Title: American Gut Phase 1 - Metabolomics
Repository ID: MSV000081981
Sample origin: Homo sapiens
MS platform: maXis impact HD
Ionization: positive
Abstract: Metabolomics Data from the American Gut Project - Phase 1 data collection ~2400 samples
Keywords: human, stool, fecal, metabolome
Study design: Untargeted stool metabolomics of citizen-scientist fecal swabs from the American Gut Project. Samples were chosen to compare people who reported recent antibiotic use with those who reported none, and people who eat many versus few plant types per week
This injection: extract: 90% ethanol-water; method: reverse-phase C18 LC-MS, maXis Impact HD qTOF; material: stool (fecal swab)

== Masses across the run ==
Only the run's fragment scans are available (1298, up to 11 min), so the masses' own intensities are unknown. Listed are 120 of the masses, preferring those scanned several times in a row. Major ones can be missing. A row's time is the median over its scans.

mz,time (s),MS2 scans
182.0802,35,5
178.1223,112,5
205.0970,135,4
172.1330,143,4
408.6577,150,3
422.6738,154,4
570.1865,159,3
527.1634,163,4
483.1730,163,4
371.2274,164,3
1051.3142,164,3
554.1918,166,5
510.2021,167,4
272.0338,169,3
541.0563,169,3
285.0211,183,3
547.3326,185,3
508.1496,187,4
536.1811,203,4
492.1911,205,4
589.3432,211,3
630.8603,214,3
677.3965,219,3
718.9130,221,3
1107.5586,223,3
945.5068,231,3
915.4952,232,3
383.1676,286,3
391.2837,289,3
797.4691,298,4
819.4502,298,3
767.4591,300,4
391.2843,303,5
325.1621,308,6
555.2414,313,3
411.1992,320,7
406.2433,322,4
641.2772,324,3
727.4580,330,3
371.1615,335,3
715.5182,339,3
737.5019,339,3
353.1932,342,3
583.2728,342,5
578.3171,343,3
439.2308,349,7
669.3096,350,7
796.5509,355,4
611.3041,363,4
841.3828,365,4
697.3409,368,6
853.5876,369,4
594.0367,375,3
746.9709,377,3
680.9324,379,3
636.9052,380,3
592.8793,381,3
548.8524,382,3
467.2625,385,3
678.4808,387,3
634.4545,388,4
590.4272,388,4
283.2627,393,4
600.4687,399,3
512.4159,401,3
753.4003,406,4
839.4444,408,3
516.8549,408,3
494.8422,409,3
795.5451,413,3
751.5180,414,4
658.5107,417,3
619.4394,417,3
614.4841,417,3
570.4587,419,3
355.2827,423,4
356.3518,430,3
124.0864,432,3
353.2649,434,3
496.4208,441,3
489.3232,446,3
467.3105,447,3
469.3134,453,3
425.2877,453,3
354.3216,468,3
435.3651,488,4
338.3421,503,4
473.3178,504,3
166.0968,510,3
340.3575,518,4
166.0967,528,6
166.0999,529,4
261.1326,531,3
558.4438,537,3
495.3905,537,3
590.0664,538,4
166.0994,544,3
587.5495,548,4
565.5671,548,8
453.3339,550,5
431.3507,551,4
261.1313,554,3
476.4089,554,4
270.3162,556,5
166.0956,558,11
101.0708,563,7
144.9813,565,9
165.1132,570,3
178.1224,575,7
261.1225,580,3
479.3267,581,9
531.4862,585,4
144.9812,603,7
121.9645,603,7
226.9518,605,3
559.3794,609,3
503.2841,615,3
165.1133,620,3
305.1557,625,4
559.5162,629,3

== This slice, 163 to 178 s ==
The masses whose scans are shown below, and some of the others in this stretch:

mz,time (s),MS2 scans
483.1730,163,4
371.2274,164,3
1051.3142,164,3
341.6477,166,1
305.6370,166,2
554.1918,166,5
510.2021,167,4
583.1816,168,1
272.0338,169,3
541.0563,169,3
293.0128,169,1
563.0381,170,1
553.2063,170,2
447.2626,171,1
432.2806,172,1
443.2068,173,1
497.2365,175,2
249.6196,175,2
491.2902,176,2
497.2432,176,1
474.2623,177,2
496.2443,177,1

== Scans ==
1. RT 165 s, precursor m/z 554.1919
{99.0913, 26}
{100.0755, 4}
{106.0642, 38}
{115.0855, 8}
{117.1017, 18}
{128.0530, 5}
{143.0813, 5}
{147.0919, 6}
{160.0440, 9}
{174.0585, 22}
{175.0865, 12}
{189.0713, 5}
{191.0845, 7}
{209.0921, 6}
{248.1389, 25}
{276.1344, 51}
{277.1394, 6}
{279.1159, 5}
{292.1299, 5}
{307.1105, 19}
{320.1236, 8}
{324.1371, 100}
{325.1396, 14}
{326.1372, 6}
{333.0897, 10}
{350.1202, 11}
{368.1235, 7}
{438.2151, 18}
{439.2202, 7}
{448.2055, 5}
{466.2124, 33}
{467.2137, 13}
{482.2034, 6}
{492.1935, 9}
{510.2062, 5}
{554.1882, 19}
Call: Ion C23H32N5O9S+, likely [M+H]+ of C23H31N5O9S; structure open. (p = 0.81). Likely class: Carboxylic acids and derivatives.
Ranked candidates for C23H31N5O9S [M+H]+:
CCN(CCNC(=O)NC(C(=O)NC(C(=O)O)C1NC(C(=O)O)C(C)(C)S1)c1ccccc1)C(=O)C(=O)O: 28%
not listed: 72%

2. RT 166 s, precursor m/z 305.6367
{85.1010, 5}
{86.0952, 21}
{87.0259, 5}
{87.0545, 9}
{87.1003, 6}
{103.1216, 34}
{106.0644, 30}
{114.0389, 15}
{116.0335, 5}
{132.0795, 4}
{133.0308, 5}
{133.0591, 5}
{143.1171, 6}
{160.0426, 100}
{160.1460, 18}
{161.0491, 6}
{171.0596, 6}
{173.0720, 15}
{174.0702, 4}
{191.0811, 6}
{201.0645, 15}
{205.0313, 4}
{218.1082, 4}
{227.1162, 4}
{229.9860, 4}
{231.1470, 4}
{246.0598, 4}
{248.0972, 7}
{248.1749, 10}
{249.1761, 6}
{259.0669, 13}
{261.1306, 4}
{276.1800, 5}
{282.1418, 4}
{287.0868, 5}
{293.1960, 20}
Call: Fragments with one fitting formula: 87.0545 C3H7N2O+. No formula scored well. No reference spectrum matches.

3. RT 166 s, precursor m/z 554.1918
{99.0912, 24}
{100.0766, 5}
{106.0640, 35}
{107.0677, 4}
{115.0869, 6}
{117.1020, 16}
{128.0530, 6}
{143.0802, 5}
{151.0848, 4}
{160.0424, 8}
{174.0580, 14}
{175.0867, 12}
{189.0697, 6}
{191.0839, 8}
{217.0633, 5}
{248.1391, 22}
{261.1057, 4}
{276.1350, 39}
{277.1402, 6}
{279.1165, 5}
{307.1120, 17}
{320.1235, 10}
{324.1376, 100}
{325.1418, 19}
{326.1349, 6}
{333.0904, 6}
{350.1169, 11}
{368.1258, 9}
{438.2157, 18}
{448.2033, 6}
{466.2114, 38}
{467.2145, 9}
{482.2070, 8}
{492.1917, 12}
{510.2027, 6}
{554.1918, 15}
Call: Ion C23H32N5O9S+, likely [M+H]+ of C23H31N5O9S; structure open. (p = 0.81).
Ranked candidates for C23H31N5O9S [M+H]+:
CCN(CCNC(=O)NC(C(=O)NC(C(=O)O)C1NC(C(=O)O)C(C)(C)S1)c1ccccc1)C(=O)C(=O)O: 28%
not listed: 72%

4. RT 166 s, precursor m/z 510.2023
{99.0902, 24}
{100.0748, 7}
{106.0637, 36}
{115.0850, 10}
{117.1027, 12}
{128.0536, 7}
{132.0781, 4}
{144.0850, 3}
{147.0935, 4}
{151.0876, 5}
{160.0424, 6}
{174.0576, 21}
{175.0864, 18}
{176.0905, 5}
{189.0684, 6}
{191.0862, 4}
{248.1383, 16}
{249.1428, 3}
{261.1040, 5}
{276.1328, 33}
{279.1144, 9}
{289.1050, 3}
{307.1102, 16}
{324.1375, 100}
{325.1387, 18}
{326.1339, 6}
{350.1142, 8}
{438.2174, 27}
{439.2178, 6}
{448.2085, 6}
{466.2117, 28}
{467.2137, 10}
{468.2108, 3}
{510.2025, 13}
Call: Losses from the precursor: CO2 to 466.2117. Ion formula probably C22H32N5O7S+. (p = 0.56)

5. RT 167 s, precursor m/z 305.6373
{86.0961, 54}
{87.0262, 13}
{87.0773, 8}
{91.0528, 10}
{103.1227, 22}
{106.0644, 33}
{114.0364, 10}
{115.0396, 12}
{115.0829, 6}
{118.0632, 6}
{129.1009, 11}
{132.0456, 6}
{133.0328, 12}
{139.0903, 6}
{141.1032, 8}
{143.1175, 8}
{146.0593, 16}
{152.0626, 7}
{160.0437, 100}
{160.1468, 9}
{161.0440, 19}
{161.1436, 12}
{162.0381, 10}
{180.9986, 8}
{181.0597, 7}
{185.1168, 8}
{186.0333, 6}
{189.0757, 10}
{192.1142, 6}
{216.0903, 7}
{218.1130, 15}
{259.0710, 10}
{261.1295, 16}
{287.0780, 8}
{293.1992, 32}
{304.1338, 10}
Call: Fragments with one fitting formula: 103.1227 C5H15N2+, 86.0961 C5H12N+. No formula scored well. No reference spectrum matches.

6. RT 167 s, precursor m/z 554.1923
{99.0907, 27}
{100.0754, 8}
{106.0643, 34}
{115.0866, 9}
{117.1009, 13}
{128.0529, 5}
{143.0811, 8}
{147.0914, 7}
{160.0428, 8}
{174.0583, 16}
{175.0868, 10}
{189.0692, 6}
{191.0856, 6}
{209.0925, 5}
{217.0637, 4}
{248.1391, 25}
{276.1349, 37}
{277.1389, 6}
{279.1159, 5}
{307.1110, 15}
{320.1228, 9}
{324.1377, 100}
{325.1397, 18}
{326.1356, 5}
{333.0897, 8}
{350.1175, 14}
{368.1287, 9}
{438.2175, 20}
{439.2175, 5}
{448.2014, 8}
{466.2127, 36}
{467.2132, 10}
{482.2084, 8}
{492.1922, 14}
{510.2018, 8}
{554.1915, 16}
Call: Ion C23H32N5O9S+, likely [M+H]+ of C23H31N5O9S; structure open. (p = 0.81). Likely class: Carboxylic acids and derivatives.
Ranked candidates for C23H31N5O9S [M+H]+:
CCN(CCNC(=O)NC(C(=O)NC(C(=O)O)C1NC(C(=O)O)C(C)(C)S1)c1ccccc1)C(=O)C(=O)O: 28%
not listed: 72%

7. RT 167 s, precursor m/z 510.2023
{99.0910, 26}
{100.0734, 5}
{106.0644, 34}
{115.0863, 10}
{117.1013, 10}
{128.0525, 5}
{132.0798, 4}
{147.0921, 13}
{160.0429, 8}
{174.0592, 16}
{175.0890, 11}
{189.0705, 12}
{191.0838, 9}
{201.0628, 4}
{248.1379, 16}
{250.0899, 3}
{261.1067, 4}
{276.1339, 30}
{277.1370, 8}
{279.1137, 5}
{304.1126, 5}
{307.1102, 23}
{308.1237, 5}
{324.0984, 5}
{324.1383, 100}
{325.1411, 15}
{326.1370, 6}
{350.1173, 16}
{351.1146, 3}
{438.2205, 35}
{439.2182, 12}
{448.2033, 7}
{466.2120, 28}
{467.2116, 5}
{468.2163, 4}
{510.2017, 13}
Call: Losses from the precursor: CO2 to 466.2120. Ion formula probably C22H32N5O7S+. (p = 0.56)

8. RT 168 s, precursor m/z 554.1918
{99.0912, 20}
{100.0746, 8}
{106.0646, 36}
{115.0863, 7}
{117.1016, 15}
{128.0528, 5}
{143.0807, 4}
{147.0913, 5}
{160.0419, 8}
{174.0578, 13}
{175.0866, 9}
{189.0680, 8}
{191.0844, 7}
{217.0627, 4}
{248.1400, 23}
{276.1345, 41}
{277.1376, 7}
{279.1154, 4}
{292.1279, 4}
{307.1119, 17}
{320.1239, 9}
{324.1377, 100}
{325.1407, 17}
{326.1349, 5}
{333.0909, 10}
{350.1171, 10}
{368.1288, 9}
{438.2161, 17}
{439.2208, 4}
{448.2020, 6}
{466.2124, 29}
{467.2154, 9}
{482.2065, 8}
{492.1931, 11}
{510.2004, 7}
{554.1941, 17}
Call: Ion C23H32N5O9S+, likely [M+H]+ of C23H31N5O9S; structure open. (p = 0.81). Likely class: Carboxylic acids and derivatives.
Ranked candidates for C23H31N5O9S [M+H]+:
CCN(CCNC(=O)NC(C(=O)NC(C(=O)O)C1NC(C(=O)O)C(C)(C)S1)c1ccccc1)C(=O)C(=O)O: 28%
not listed: 72%

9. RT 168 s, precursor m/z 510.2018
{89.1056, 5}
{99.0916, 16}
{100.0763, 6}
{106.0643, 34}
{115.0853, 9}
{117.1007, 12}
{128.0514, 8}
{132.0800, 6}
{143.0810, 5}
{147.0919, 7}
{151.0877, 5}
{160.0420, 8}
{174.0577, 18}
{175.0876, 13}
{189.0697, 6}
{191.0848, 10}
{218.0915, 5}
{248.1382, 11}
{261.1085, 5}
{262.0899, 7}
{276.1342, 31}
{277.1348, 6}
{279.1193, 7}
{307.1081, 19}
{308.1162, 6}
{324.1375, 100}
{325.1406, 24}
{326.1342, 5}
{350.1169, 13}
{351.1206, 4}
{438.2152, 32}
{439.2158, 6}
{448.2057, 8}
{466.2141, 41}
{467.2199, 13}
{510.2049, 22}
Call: Fragments: 438.2152 C20H32N5O4S+, 324.1375 C15H22N3O3S+, 276.1342 C14H18N3O3+, 106.0643 C7H8N+. Ion formula probably C22H32N5O7S+. (p = 0.56)

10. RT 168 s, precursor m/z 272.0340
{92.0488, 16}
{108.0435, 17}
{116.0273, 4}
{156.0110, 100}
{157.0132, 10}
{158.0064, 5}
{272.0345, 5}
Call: Tentative formulas, best first: C9H10N3O5S+ 0.55. The first would be C9H9N3O5S as [M+H]+. Assuming C9H10N3O5S+: fragments: 156.0110 C6H6NO2S+, 116.0273 C3H6N3S+, 108.0435 C6H6NO+, 92.0488 C6H6N+. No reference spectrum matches.

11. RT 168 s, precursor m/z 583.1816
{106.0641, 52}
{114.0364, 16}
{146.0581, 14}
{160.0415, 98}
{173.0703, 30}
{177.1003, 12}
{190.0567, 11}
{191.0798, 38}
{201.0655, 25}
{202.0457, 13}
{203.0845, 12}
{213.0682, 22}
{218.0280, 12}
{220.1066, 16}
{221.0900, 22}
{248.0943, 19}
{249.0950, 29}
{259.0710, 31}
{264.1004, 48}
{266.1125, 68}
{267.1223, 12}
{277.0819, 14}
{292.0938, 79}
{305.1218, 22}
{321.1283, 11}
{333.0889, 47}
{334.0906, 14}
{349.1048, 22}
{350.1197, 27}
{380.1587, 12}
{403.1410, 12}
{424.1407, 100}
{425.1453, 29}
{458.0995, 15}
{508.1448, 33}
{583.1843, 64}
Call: The ion at 292.0938 would be the monomer if this is a proton-bound dimer. Fragments with one fitting formula: 106.0641 C7H8N+. No formula scored well. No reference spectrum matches.

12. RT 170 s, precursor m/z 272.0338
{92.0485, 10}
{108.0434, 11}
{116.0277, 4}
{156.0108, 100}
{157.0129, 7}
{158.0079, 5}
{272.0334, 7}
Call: Fragments with one fitting formula: 92.0485 C6H6N+. Tentative formulas, best first: C9H10N3O5S+ 0.84. The first would be C9H9N3O5S as [M+H]+. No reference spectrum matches.

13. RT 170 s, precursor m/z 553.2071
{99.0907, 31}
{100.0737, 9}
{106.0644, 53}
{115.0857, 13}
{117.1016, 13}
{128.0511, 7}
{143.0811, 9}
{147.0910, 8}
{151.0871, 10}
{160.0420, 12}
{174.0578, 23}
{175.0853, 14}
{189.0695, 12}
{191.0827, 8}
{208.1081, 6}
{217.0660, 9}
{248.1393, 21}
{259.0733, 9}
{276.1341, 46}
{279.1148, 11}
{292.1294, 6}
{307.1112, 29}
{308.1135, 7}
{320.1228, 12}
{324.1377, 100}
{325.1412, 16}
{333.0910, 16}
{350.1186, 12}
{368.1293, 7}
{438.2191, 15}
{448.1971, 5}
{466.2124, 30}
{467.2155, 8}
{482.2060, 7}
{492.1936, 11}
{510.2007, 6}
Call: Fragments with one fitting formula: 143.0811 C6H11N2O2+, 117.1016 C5H13N2O+, 115.0857 C5H11N2O+, 106.0644 C7H8N+, 99.0907 C5H11N2+. Tentative formulas, best first: C23H33N6O8S+ 0.11. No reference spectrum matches.

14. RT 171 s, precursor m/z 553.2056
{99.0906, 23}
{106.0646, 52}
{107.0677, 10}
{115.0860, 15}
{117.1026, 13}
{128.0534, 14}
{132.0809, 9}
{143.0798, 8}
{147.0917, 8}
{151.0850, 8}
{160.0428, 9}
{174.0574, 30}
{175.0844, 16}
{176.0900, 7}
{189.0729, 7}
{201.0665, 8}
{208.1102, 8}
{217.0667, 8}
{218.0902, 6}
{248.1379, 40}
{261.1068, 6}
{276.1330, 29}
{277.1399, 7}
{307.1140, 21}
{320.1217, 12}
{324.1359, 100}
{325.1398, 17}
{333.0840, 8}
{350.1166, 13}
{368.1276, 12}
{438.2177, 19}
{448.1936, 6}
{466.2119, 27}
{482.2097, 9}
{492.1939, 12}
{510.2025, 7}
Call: Fragments with one fitting formula: 132.0809 C9H10N+, 117.1026 C5H13N2O+, 115.0860 C5H11N2O+, 106.0646 C7H8N+, 99.0906 C5H11N2+. No formula scored well. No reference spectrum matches.

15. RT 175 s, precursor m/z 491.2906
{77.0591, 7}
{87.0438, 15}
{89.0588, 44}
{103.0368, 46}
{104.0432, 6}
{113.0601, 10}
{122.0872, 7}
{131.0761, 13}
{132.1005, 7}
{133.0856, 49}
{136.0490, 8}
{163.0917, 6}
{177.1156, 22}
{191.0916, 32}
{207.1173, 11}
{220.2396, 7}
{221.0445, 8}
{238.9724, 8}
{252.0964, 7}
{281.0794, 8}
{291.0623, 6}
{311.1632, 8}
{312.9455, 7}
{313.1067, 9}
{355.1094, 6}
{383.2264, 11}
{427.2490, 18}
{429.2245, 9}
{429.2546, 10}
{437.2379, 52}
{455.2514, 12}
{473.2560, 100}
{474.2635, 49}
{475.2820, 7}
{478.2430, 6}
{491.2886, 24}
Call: Losses from the precursor: NH3 to 474.2635. Fragments with one fitting formula: 113.0601 C6H9O2+, 89.0588 C4H9O2+, 87.0438 C4H7O2+, 77.0591 C3H9O2+. No formula scored well. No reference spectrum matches.

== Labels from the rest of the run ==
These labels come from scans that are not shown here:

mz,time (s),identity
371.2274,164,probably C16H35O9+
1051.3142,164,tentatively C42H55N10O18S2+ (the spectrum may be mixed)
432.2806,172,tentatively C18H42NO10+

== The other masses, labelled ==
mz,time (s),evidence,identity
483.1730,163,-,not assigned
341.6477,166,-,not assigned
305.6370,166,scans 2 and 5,not assigned
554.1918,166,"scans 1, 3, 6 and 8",probably C23H31N5O9S [M+H]+
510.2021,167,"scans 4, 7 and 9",tentatively C22H32N5O7S+
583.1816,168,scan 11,not assigned
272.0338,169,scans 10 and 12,not assigned
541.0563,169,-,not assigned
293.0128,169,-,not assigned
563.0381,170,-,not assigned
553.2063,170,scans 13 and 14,not assigned
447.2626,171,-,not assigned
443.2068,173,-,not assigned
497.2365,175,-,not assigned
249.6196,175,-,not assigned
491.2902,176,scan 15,not assigned
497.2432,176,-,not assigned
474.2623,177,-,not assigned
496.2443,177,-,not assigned